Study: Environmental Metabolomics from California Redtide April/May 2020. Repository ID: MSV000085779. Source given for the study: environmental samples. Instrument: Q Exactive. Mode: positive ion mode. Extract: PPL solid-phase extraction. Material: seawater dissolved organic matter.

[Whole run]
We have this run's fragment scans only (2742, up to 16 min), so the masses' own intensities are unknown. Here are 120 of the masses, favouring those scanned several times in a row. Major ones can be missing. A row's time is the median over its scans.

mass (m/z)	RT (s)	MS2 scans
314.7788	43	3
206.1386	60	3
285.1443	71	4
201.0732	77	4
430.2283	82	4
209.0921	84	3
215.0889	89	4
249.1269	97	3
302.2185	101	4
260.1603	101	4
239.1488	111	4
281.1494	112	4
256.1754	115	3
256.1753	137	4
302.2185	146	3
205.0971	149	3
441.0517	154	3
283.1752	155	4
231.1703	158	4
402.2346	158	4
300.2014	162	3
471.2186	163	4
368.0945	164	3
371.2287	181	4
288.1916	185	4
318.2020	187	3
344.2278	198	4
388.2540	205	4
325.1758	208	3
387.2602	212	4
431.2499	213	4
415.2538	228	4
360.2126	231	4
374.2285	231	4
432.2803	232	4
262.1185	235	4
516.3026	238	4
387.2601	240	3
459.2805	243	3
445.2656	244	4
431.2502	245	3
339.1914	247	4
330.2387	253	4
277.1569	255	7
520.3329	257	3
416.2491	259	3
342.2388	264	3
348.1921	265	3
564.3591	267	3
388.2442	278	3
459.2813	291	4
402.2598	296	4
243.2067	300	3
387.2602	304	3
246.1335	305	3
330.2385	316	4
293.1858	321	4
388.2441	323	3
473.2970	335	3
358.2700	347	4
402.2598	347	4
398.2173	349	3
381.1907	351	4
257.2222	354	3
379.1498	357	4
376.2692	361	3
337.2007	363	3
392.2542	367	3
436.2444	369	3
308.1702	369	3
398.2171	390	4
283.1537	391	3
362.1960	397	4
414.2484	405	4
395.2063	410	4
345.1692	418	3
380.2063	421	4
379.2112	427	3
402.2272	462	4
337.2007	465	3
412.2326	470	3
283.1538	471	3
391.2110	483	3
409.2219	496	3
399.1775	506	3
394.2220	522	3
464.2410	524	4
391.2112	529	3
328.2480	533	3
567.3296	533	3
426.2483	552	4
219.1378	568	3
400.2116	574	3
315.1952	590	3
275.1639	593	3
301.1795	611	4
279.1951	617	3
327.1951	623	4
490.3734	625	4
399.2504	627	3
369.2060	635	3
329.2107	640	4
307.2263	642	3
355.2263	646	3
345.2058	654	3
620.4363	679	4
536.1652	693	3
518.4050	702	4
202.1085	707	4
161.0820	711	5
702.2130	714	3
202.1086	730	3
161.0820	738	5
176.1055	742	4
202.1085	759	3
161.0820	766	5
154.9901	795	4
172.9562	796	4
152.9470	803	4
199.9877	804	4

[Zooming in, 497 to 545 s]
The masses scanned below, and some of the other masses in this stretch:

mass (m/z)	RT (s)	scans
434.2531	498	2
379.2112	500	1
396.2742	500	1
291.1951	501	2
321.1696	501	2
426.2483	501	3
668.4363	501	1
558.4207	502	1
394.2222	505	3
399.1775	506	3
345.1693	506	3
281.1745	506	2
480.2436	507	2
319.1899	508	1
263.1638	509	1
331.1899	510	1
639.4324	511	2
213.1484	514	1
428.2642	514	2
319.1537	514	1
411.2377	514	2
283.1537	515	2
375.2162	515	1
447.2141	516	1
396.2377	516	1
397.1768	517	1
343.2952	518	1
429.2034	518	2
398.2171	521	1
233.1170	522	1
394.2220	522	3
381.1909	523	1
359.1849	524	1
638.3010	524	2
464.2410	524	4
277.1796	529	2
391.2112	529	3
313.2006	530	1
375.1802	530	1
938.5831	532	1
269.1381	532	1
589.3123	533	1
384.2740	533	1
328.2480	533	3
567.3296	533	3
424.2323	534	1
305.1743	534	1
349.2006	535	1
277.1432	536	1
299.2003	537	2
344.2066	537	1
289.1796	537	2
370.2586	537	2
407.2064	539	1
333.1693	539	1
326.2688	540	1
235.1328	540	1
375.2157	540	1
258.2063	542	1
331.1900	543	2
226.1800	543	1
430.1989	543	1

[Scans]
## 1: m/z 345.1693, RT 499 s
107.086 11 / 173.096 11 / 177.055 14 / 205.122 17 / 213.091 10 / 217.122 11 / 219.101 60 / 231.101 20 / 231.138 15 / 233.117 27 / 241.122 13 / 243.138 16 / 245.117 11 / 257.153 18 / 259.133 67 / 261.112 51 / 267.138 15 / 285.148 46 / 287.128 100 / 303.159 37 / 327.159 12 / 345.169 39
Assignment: Composition C20H25O5+; not identified further. (p = 1.00).
Annotated peaks: 345.169: precursor; 327.159: C20H23O4+ loss of H2O; 303.159: C18H23O4+ loss of C2H2O; 287.128: C17H19O4+ loss of C3H6O; 285.148: C18H21O3+ loss of C2H4O2; 267.138: C18H19O2+ loss of C2H6O3; 261.112: C15H17O4+ loss of C5H8O; 259.133: C16H19O3+ loss of C4H6O2; 257.153: C17H21O2+ loss of C3H4O3; 245.117: C15H17O3+ loss of C5H8O2; 243.138: C16H19O2+ loss of C4H6O3; 241.122: C16H17O2+ loss of C4H8O3; 233.117: C14H17O3+ loss of C6H8O2; 231.138: C15H19O2+ loss of C5H6O3; 231.101: C14H15O3+ loss of C6H10O2; 219.101: C13H15O3+ loss of C7H10O2; 217.122: C14H17O2+ loss of C6H8O3; 213.091: C14H13O2+ loss of C6H12O3; 205.122: C13H17O2+ loss of C7H8O3; 177.055: C10H9O3+ loss of C10H16O2; 173.096: C12H13O+ loss of C8H12O4; 107.086: C8H11+

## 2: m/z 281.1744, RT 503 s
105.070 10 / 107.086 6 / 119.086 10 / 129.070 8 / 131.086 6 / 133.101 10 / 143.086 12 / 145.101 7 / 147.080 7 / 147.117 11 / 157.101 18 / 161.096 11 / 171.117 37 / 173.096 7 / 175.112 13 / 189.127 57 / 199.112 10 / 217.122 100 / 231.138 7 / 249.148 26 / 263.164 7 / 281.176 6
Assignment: Composition C16H25O4+; not identified further. (p = 1.00).
Annotated peaks: 281.176: precursor; 263.164: C16H23O3+ loss of H2O; 249.148: C15H21O3+ loss of CH4O; 231.138: C15H19O2+; 217.122: C14H17O2+; 199.112: C14H15O+; 189.127: C13H17O+ loss of C3H8O3; 175.112: C12H15O+ loss of C4H10O3; 171.117: C13H15+; 161.096: C11H13O+ loss of C5H12O3; 147.117: C11H15+ loss of C5H10O4; 147.080: C10H11O+ loss of C6H14O3; 143.086: C11H11+; 129.070: C10H9+; 119.086: C9H11+ loss of C7H14O4; 107.086: C8H11+ loss of C8H14O4; 105.070: C8H9+ loss of C8H16O4

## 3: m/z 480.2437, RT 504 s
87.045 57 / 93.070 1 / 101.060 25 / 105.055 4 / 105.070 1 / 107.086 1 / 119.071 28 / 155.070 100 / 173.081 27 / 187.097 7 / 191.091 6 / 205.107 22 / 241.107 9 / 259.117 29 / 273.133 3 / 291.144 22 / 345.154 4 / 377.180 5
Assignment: Likely formula C21H34O11 ([M+NH4]+, ion C21H38NO11+). (p = 0.99). Class: Carboxylic acids and derivatives.
Annotated peaks: 377.180: C17H29O9+ loss of C4H9NO2; 291.144: C13H23O7+ loss of C8H15NO4; 259.117: C12H19O6+; 241.107: C12H17O5+; 205.107: C9H17O5+; 191.091: C8H15O5+; 187.097: C9H15O4+; 173.081: C8H13O4+; 155.070: C8H11O3+; 119.071: C5H11O3+; 101.060: C5H9O2+; 87.045: C4H7O2+
Possible structures for C21H34O11 [M+NH4]+ (probability): COC(=O)CC(C)OC(=O)CC(C)OC(=O)CC(C)OC(=O)CC(C)OC(=O)CC(C)O (in silico) 18%; something else 82%

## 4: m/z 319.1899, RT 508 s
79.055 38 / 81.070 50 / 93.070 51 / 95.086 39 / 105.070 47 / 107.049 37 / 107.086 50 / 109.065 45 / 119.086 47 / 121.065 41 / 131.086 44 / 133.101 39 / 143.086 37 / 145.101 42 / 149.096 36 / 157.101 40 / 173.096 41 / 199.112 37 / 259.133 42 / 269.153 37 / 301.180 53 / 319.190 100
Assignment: Composition C19H27O4+; not identified further. (p = 1.00).
Annotated peaks: 319.190: precursor; 301.180: C19H25O3+ loss of H2O; 269.153: C18H21O2+; 259.133: C16H19O3+ loss of C3H8O; 199.112: C14H15O+ loss of C5H12O3; 173.096: C12H13O+ loss of C7H14O3; 157.101: C12H13+ loss of C7H14O4; 143.086: C11H11+ loss of C8H16O4; 121.065: C8H9O+ loss of C11H18O3; 119.086: C9H11+; 109.065: C7H9O+; 107.086: C8H11+; 107.049: C7H7O+; 105.070: C8H9+; 95.086: C7H11+; 93.070: C7H9+; 81.070: C6H9+; 79.055: C6H7+

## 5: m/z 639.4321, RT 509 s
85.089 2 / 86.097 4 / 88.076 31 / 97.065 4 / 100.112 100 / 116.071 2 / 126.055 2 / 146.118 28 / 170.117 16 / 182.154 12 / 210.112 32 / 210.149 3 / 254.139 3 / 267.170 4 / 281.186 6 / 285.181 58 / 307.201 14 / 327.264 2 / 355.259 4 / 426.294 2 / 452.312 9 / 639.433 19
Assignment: Likely formula C33H58N4O8 ([M+H]+, ion C33H59N4O8+). (p = 0.91). Class: Peptidomimetics.
Annotated peaks: 639.433: precursor; 452.312: C24H42N3O5+ loss of C9H17NO3; 307.201: C17H27N2O3+; 285.181: C14H25N2O4+; 281.186: C15H25N2O3+; 210.112: C11H16NO3+; 182.154: C11H20NO+; 170.117: C9H16NO2+; 146.118: C7H16NO2+; 100.112: C6H14N+; 97.065: C6H9O+; 88.076: C4H10NO+

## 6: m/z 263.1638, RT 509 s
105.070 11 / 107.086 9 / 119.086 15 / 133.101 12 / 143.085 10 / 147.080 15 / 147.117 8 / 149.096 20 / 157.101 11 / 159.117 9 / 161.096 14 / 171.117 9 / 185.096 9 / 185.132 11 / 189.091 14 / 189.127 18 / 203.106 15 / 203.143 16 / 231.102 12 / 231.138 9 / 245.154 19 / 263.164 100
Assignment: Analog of Damsin (C=C1C(=O)OC2C1CCC(C)C1CCC(=O)C12C); mass difference +14.0157, +CH2. (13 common, 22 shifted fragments) So [M+H]+ of C16H22O3. The scaffold is a hypothesis.
Annotated peaks: 263.164: precursor; 245.154: C16H21O2+ loss of H2O; 231.138: C15H19O2+ loss of CH4O; 203.143: C14H19O+ loss of C2H4O2; 203.106: C13H15O2+ loss of C3H8O; 189.127: C13H17O+ loss of C3H6O2; 189.091: C12H13O2+ loss of C4H10O; 185.132: C14H17+ loss of C2H6O3; 185.096: C13H13O+; 171.117: C13H15+ loss of C3H8O3; 161.096: C11H13O+ loss of C5H10O2; 159.117: C12H15+ loss of C4H8O3; 157.101: C12H13+ loss of C4H10O3; 147.117: C11H15+ loss of C5H8O3; 147.080: C10H11O+ loss of C6H12O2; 143.085: C11H11+ loss of C5H12O3; 119.086: C9H11+ loss of C7H12O3; 107.086: C8H11+ loss of C8H12O3; 105.070: C8H9+ loss of C8H14O3

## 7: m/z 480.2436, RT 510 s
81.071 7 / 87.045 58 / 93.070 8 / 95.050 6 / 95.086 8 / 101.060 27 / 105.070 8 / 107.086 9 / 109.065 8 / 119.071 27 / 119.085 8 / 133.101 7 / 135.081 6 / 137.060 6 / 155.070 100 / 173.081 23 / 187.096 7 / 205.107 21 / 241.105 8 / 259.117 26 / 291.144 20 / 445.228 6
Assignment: Likely formula C21H34O11 ([M+NH4]+, ion C21H38NO11+). (p = 0.98). Class: Carboxylic acids and derivatives.
Annotated peaks: 291.144: C13H23O7+ loss of C8H15NO4; 259.117: C12H19O6+; 205.107: C9H17O5+; 187.096: C9H15O4+; 173.081: C8H13O4+; 155.070: C8H11O3+; 137.060: C8H9O2+; 119.085: C9H11+; 119.071: C5H11O3+; 109.065: C7H9O+; 107.086: C8H11+; 105.070: C8H9+; 101.060: C5H9O2+; 95.086: C7H11+; 95.050: C6H7O+; 93.070: C7H9+; 87.045: C4H7O2+; 81.071: C6H9+

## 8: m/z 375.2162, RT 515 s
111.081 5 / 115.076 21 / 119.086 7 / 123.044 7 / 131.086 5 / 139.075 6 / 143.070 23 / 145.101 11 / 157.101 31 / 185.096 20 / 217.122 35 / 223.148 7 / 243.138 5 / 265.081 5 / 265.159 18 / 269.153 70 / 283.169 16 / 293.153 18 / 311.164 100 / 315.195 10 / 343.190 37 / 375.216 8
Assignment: Composition C22H31O5+; not identified further. (p = 0.99).
Annotated peaks: 375.216: precursor; 343.190: C21H27O4+ loss of CH4O; 315.195: C20H27O3+ loss of C2H4O2; 311.164: C20H23O3+; 293.153: C20H21O2+; 283.169: C19H23O2+ loss of C3H8O3; 269.153: C18H21O2+ loss of C4H10O3; 265.159: C19H21O+; 243.138: C16H19O2+ loss of C6H12O3; 223.148: C17H19+ loss of C5H12O5; 217.122: C14H17O2+ loss of C8H14O3; 185.096: C13H13O+ loss of C9H18O4; 157.101: C12H13+; 143.070: C7H11O3+; 139.075: C8H11O2+; 123.044: C7H7O2+; 119.086: C9H11+; 115.076: C6H11O2+; 111.081: C7H11O+

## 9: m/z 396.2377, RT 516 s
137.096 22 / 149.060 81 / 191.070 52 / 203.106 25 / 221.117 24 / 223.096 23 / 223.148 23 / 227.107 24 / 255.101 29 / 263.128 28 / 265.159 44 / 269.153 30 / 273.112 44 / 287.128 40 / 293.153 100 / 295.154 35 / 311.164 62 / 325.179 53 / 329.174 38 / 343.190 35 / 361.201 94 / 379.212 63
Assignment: Likely formula C21H30O6 ([M+NH4]+, ion C21H34NO6+). (p = 0.99).
Annotated peaks: 379.212: C21H31O6+ loss of NH3; 361.201: C21H29O5+ loss of H2O + NH3; 343.190: C21H27O4+ loss of 2 H2O + NH3; 329.174: C20H25O4+; 325.179: C21H25O3+; 311.164: C20H23O3+; 295.154: C16H23O5+ loss of C5H11NO; 293.153: C20H21O2+; 269.153: C18H21O2+; 265.159: C19H21O+; 263.128: C15H19O4+ loss of C6H15NO2; 221.117: C13H17O3+ loss of C8H17NO3; 203.106: C13H15O2+ loss of C8H19NO4; 191.070: C11H11O3+; 149.060: C9H9O2+; 137.096: C9H13O+

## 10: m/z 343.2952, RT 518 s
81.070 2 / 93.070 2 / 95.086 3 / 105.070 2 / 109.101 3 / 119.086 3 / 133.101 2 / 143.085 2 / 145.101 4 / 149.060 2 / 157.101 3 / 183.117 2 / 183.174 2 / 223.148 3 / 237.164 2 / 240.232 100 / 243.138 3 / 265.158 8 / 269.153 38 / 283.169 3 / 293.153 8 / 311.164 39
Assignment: Composition C19H39N2O3+; not identified further. (p = 1.00). Class: Carboxylic acids and derivatives.
Annotated peaks: 240.232: C15H30NO+ loss of C4H9NO2

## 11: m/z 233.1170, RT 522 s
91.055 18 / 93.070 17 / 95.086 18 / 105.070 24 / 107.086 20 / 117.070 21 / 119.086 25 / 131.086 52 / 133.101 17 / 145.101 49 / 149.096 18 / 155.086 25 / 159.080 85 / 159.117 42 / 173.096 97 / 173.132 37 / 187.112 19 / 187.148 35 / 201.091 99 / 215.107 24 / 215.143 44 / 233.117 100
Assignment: Composition C14H17O3+; not identified further. (p = 1.00).
Annotated peaks: 233.117: precursor; 215.107: C14H15O2+ loss of H2O; 201.091: C13H13O2+ loss of CH4O; 187.112: C13H15O+ loss of CH2O2; 173.096: C12H13O+ loss of C2H4O2; 159.117: C12H15+ loss of C2H2O3; 159.080: C11H11O+ loss of C3H6O2; 155.086: C12H11+ loss of C2H6O3; 119.086: C9H11+ loss of C5H6O3; 117.070: C9H9+ loss of C5H8O3; 107.086: C8H11+ loss of C6H6O3; 105.070: C8H9+ loss of C6H8O3; 95.086: C7H11+ loss of C7H6O3; 93.070: C7H9+ loss of C7H8O3; 91.055: C7H7+ loss of C7H10O3

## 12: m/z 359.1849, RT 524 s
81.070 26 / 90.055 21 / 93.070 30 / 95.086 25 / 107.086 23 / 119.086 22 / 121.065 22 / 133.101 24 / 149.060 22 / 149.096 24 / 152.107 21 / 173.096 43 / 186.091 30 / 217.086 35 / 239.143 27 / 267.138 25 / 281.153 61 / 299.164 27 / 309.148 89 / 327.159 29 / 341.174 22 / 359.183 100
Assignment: Composition C21H27O5+; not identified further. (p = 1.00).
Annotated peaks: 359.183: precursor; 341.174: C21H25O4+ loss of H2O; 327.159: C20H23O4+ loss of CH4O; 309.148: C20H21O3+; 299.164: C19H23O3+ loss of C2H4O2; 281.153: C19H21O2+ loss of C2H6O3; 267.138: C18H19O2+ loss of C3H8O3; 239.143: C17H19O+ loss of C4H8O4; 217.086: C13H13O3+ loss of C8H14O2; 173.096: C12H13O+ loss of C9H14O4; 149.060: C9H9O2+; 121.065: C8H9O+; 119.086: C9H11+; 107.086: C8H11+; 95.086: C7H11+; 93.070: C7H9+; 81.070: C6H9+

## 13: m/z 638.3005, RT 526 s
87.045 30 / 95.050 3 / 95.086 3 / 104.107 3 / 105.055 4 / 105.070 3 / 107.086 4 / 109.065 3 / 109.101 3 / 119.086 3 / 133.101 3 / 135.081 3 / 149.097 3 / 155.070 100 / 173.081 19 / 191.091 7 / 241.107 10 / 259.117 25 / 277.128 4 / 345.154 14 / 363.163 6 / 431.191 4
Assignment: Likely CC(O)CC(=O)OC(C)CC(=O)OC(C)CC(=O)OC(C)CC(=O)OC(C)CC(=O)OC(C)CC(=O)OC(C)CC(=O)O (C28H44O15, [M+NH4]+). (p = 0.73). Class: Carboxylic acids and derivatives.
Annotated peaks: 431.191: C20H31O10+; 345.154: C16H25O8+; 277.128: C12H21O7+; 259.117: C12H19O6+; 241.107: C12H17O5+; 191.091: C8H15O5+; 173.081: C8H13O4+; 155.070: C8H11O3+; 105.055: C4H9O3+; 87.045: C4H7O2+
Possible structures for C28H44O15 [M+NH4]+ (probability): CC(O)CC(=O)OC(C)CC(=O)OC(C)CC(=O)OC(C)CC(=O)OC(C)CC(=O)OC(C)CC(=O)OC(C)CC(=O)O 73%; something else 27%

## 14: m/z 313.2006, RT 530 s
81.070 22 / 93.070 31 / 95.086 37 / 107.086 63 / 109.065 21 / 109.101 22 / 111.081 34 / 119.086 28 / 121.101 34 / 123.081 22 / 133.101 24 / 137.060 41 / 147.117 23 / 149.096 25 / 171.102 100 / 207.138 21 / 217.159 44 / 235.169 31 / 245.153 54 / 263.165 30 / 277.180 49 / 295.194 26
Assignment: Composition C17H29O5+; not identified further. (p = 1.00).
Annotated peaks: 277.180: C17H25O3+ loss of 2 H2O; 263.165: C16H23O3+; 245.153: C16H21O2+; 235.169: C15H23O2+ loss of C2H6O3; 217.159: C15H21O+; 207.138: C13H19O2+ loss of C4H10O3; 171.102: C9H15O3+ loss of C8H14O2; 147.117: C11H15+ loss of C6H14O5; 137.060: C8H9O2+ loss of C9H20O3; 119.086: C9H11+ loss of C8H18O5; 111.081: C7H11O+; 109.101: C8H13+; 109.065: C7H9O+; 107.086: C8H11+; 95.086: C7H11+; 93.070: C7H9+; 81.070: C6H9+

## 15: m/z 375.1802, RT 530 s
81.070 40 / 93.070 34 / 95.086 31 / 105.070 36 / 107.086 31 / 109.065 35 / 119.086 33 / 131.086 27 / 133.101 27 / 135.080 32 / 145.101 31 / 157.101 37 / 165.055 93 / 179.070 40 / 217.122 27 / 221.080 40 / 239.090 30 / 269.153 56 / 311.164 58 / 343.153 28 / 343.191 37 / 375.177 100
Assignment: Mass differences fit CH2O2 + H2O to 311.164. Formula candidates: C21H27O6+ 0.90. Under C21H27O6+: assigned product ions: 343.153 C20H23O5+, 311.164 C20H23O3+, 269.153 C18H21O2+, 221.080 C12H13O4+, 217.122 C14H17O2+, 179.070 C10H11O3+, 165.055 C9H9O3+, 157.101 C12H13+, 119.086 C9H11+, 109.065 C7H9O+, 107.086 C8H11+, 105.070 C8H9+, 95.086 C7H11+, 93.070 C7H9+, 81.070 C6H9+.

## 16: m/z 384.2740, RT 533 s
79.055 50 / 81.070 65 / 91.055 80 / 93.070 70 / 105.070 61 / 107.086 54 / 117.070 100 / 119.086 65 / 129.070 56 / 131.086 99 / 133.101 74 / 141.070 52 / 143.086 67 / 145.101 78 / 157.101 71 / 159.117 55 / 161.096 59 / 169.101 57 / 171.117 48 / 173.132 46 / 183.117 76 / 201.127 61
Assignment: Composition C21H38NO5+; not identified further. (p = 0.99).
Annotated peaks: 201.127: C14H17O+; 183.117: C14H15+; 173.132: C13H17+; 171.117: C13H15+; 169.101: C13H13+; 161.096: C11H13O+; 159.117: C12H15+; 157.101: C12H13+; 143.086: C11H11+; 141.070: C11H9+; 129.070: C10H9+; 119.086: C9H11+; 117.070: C9H9+; 107.086: C8H11+; 105.070: C8H9+; 93.070: C7H9+; 91.055: C7H7+; 81.070: C6H9+; 79.055: C6H7+

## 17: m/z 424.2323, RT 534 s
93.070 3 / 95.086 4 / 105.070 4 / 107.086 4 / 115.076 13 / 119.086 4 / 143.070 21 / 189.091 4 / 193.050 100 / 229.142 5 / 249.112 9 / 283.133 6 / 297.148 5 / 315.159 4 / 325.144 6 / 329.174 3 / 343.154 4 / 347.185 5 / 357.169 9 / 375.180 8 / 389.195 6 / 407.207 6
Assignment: Likely formula C22H30O7 ([M+NH4]+, ion C22H34NO7+). (p = 0.91).
Annotated peaks: 407.207: C22H31O7+ loss of NH3; 389.195: C22H29O6+ loss of H2O + NH3; 375.180: C21H27O6+; 357.169: C21H25O5+; 347.185: C20H27O5+ loss of C2H7NO2; 343.154: C20H23O5+; 325.144: C20H21O4+; 315.159: C19H23O4+; 297.148: C19H21O3+; 249.112: C14H17O4+ loss of C8H17NO3; 193.050: C10H9O4+; 189.091: C12H13O2+; 143.070: C7H11O3+; 115.076: C6H11O2+; 107.086: C8H11+

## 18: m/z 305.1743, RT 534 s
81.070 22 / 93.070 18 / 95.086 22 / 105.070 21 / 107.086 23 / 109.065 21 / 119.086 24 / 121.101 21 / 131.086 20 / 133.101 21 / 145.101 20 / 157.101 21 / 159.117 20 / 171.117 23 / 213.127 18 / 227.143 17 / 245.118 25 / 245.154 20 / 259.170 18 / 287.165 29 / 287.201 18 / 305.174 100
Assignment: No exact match. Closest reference: parthenolide, C=C1C(=O)OC2C1CCC(C)=CCCC1(C)OC21 ([M+H]+ 249.1485), shifted by +56.0262 (+C3H4O). 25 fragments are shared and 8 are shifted. That gives C18H24O4 ([M+H]+). The link is tentative.
Annotated peaks: 305.174: precursor; 287.165: C18H23O3+ loss of H2O; 259.170: C17H23O2+ loss of CH2O2; 245.154: C16H21O2+ loss of C2H4O2; 245.118: C15H17O3+ loss of C3H8O; 227.143: C16H19O+ loss of C2H6O3; 213.127: C15H17O+ loss of C3H8O3; 171.117: C13H15+ loss of C5H10O4; 159.117: C12H15+ loss of C6H10O4; 157.101: C12H13+ loss of C6H12O4; 119.086: C9H11+ loss of C9H14O4; 109.065: C7H9O+ loss of C11H16O3; 107.086: C8H11+ loss of C10H14O4; 105.070: C8H9+; 95.086: C7H11+; 93.070: C7H9+; 81.070: C6H9+

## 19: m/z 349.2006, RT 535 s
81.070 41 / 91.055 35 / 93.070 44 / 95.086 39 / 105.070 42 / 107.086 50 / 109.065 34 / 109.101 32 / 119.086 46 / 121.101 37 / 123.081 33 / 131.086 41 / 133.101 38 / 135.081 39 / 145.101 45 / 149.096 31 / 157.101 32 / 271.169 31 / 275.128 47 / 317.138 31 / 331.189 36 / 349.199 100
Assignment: Composition C20H29O5+; not identified further. (p = 1.00).
Annotated peaks: 349.199: precursor; 275.128: C16H19O4+ loss of C4H10O; 271.169: C18H23O2+ loss of C2H6O3; 157.101: C12H13+ loss of C8H16O5; 119.086: C9H11+; 109.101: C8H13+; 109.065: C7H9O+; 107.086: C8H11+; 105.070: C8H9+; 95.086: C7H11+; 93.070: C7H9+; 91.055: C7H7+; 81.070: C6H9+

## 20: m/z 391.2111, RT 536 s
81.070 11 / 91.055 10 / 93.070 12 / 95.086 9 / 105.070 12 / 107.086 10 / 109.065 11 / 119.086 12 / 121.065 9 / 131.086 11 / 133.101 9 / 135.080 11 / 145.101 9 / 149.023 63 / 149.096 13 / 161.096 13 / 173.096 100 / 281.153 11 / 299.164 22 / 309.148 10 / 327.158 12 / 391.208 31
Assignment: Composition C22H31O6+; not identified further. (p = 0.99).
Annotated peaks: 391.208: precursor; 309.148: C20H21O3+; 299.164: C19H23O3+ loss of C3H8O3; 281.153: C19H21O2+; 173.096: C12H13O+; 161.096: C11H13O+; 149.023: C8H5O3+; 121.065: C8H9O+; 119.086: C9H11+; 109.065: C7H9O+; 107.086: C8H11+; 105.070: C8H9+; 95.086: C7H11+; 93.070: C7H9+; 91.055: C7H7+; 81.070: C6H9+

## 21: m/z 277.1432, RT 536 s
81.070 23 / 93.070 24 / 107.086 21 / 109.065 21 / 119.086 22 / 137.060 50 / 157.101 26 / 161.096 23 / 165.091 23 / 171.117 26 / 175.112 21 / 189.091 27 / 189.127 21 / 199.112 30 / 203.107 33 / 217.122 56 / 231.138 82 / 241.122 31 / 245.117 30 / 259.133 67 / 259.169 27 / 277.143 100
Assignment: Composition C16H21O4+; not identified further. (p = 0.99).
Annotated peaks: 277.143: precursor; 259.133: C16H19O3+ loss of H2O; 245.117: C15H17O3+ loss of CH4O; 241.122: C16H17O2+ loss of 2 H2O; 231.138: C15H19O2+ loss of CH2O2; 217.122: C14H17O2+ loss of C2H4O2; 203.107: C13H15O2+ loss of C3H6O2; 199.112: C14H15O+ loss of C2H6O3; 189.127: C13H17O+ loss of C3H4O3; 189.091: C12H13O2+ loss of C4H8O2; 175.112: C12H15O+ loss of C4H6O3; 171.117: C13H15+ loss of C3H6O4; 165.091: C10H13O2+ loss of C6H8O2; 161.096: C11H13O+ loss of C5H8O3; 157.101: C12H13+ loss of C4H8O4; 137.060: C8H9O2+ loss of C8H12O2; 119.086: C9H11+ loss of C7H10O4; 109.065: C7H9O+ loss of C9H12O3; 107.086: C8H11+ loss of C8H10O4; 93.070: C7H9+ loss of C9H12O4; 81.070: C6H9+ loss of C10H12O4

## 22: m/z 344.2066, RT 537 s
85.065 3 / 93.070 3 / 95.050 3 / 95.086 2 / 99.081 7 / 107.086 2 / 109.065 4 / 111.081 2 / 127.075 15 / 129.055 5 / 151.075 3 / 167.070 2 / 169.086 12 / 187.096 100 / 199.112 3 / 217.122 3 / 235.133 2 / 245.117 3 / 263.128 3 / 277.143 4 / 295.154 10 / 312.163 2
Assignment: Likely formula C17H26O6 ([M+NH4]+, ion C17H30NO6+). (p = 0.99).
Annotated peaks: 295.154: C16H23O5+; 187.096: C9H15O4+ loss of C8H15NO2; 169.086: C9H13O3+ loss of C8H17NO3; 129.055: C6H9O3+; 127.075: C7H11O2+; 99.081: C6H11O+

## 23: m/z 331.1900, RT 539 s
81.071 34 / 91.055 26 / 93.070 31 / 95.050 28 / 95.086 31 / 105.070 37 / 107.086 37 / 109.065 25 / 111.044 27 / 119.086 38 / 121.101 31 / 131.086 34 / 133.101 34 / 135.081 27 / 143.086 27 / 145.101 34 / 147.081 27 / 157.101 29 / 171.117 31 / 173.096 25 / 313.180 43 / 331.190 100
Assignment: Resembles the [M+H]+ spectrum of 4-Androsten-11beta-ol-3,17-dione (CC12CC(O)C3C(CCC4=CC(=O)CCC43C)C1CCC2=O, m/z 303.1955); the precursor differs by +CO. (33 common, 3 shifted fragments) Ion C20H27O4+, neutral C20H26O4. The link is tentative.
Annotated peaks: 331.190: precursor; 173.096: C12H13O+ loss of C8H14O3; 171.117: C13H15+ loss of C7H12O4; 157.101: C12H13+ loss of C8H14O4; 147.081: C10H11O+ loss of C10H16O3; 143.086: C11H11+ loss of C9H16O4; 119.086: C9H11+; 111.044: C6H7O2+; 109.065: C7H9O+; 107.086: C8H11+; 105.070: C8H9+; 95.086: C7H11+; 95.050: C6H7O+; 93.070: C7H9+; 91.055: C7H7+; 81.071: C6H9+

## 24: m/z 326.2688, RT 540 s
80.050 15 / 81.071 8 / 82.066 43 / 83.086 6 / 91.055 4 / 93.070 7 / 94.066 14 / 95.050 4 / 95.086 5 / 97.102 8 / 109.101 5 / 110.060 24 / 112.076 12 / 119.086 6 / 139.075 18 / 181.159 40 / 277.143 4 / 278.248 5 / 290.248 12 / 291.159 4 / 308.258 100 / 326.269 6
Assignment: Composition C19H36NO3+; not identified further. (p = 0.99).
Annotated peaks: 326.269: precursor; 308.258: C19H34NO2+ loss of H2O; 290.248: C19H32NO+ loss of 2 H2O; 278.248: C18H32NO+ loss of CH4O2; 181.159: C12H21O+ loss of C7H15NO2; 139.075: C8H11O2+ loss of C11H25NO; 119.086: C9H11+; 112.076: C6H10NO+; 110.060: C6H8NO+; 109.101: C8H13+; 97.102: C7H13+; 95.086: C7H11+; 95.050: C6H7O+; 94.066: C6H8N+; 93.070: C7H9+; 91.055: C7H7+; 83.086: C6H11+; 82.066: C5H8N+; 81.071: C6H9+; 80.050: C5H6N+

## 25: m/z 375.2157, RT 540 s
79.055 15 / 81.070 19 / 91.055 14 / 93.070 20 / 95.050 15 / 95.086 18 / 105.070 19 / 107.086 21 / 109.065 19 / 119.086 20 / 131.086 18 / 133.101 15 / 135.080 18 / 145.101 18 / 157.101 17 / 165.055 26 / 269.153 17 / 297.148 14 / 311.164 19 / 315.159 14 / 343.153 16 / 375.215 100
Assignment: Best ion formula, uncertain: C22H31O5+. (p = 0.72).
Annotated peaks: 375.215: precursor; 315.159: C19H23O4+ loss of C3H8O; 311.164: C20H23O3+; 297.148: C19H21O3+; 269.153: C18H21O2+ loss of C4H10O3; 165.055: C9H9O3+; 157.101: C12H13+; 119.086: C9H11+; 109.065: C7H9O+; 107.086: C8H11+; 105.070: C8H9+; 95.086: C7H11+; 95.050: C6H7O+; 93.070: C7H9+; 91.055: C7H7+; 81.070: C6H9+; 79.055: C6H7+

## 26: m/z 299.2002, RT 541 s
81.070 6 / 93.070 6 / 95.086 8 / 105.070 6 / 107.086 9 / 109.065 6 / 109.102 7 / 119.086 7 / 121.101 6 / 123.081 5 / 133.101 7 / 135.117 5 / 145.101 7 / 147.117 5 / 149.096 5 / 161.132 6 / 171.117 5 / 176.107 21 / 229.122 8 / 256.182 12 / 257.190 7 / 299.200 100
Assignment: Composition C20H27O2+; not identified further. (p = 1.00).
Annotated peaks: 299.200: precursor; 257.190: C18H25O+ loss of C2H2O; 256.182: C18H24O+•; 229.122: C15H17O2+ loss of C5H10; 171.117: C13H15+ loss of C7H12O2; 161.132: C12H17+ loss of C8H10O2; 147.117: C11H15+ loss of C9H12O2; 135.117: C10H15+ loss of C10H12O2; 119.086: C9H11+ loss of C11H16O2; 109.102: C8H13+ loss of C12H14O2; 109.065: C7H9O+ loss of C13H18O; 107.086: C8H11+ loss of C12H16O2; 105.070: C8H9+ loss of C12H18O2; 95.086: C7H11+; 93.070: C7H9+; 81.070: C6H9+

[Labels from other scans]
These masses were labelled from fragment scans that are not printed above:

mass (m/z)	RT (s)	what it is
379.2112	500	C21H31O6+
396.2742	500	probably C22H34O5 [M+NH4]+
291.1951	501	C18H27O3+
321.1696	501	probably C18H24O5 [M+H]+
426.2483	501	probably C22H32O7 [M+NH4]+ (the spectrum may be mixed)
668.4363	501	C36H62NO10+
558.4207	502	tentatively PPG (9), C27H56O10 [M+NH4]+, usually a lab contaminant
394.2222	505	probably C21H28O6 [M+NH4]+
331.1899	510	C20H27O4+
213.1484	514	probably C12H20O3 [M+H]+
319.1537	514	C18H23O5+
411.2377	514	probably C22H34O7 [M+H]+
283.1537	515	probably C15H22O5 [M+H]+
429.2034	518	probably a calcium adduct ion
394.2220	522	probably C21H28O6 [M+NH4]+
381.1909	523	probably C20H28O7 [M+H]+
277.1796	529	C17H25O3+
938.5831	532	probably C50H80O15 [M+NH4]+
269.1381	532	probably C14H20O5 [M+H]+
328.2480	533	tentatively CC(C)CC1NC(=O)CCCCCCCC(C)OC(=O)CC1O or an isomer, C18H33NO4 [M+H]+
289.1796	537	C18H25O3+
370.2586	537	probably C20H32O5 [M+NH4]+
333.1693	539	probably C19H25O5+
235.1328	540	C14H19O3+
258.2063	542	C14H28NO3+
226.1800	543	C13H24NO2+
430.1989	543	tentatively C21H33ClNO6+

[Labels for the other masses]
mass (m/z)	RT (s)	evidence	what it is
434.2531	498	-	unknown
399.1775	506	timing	probably [M+Na]+ of the molecule that gives 394.2222 (C21H28O6)
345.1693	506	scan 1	C20H25O5+
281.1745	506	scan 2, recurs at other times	C16H25O4+ (perhaps background, or a peak's tail)
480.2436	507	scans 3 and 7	probably C21H34O11 [M+NH4]+
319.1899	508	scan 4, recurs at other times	C19H27O4+ (perhaps background, or a peak's tail)
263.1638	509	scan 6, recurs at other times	probably C16H22O3 [M+H]+ (perhaps background, or a peak's tail)
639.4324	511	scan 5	probably C33H58N4O8 [M+H]+
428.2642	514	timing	probably [M+NH4]+ of the molecule that gives 411.2377 (C22H34O7)
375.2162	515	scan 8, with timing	probably [M+H-2H2O]+ of the molecule that gives 411.2377 (C22H34O7)
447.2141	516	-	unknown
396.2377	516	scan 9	probably C21H30O6 [M+NH4]+
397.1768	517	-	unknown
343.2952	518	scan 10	C19H39N2O3+
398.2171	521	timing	probably [M+NH4]+ of the molecule that gives 381.1909 (C20H28O7)
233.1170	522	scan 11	C14H17O3+
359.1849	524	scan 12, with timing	probably [M+H-H2O]+ of the molecule that gives 394.2220 (C21H28O6)
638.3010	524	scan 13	likely CC(O)CC(=O)OC(C)CC(=O)OC(C)CC(=O)OC(C)CC(=O)OC(C)CC(=O)OC(C)CC(=O)OC(C)CC(=O)O, C28H44O15 [M+NH4]+, usually a lab contaminant
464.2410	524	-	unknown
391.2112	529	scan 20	C22H31O6+
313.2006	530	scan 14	C17H29O5+
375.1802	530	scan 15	unknown
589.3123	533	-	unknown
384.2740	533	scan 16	C21H38NO5+
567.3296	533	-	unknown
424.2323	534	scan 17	probably C22H30O7 [M+NH4]+
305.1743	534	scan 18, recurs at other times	probably C18H24O4 [M+H]+ (perhaps background, or a peak's tail)
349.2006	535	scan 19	C20H29O5+
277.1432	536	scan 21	C16H21O4+
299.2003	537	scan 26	C20H27O2+
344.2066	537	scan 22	probably C17H26O6 [M+NH4]+
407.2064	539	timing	probably [M+H]+ of the molecule that gives 424.2323 (C22H30O7)
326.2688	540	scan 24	C19H36NO3+
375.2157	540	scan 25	tentatively C22H31O5+
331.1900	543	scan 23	probably C20H26O4 [M+H]+

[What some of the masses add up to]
- At 505 s, 2 masses probably come from one molecule, C21H28O6: 394.2222 [M+NH4]+ and 399.1775 [M+Na]+.
- At 514 s, 3 masses probably come from one molecule, C22H34O7: 411.2377 [M+H]+, 428.2642 [M+NH4]+ and 375.2162 [M+H-2H2O]+.
- At 522 s, 2 masses probably come from one molecule, C21H28O6: 394.2220 [M+NH4]+ and 359.1849 [M+H-H2O]+.
- At 523 s, 2 masses probably come from one molecule, C20H28O7: 381.1909 [M+H]+ and 398.2171 [M+NH4]+.
- At 534 s, 2 masses probably come from one molecule, C22H30O7: 424.2323 [M+NH4]+ and 407.2064 [M+H]+.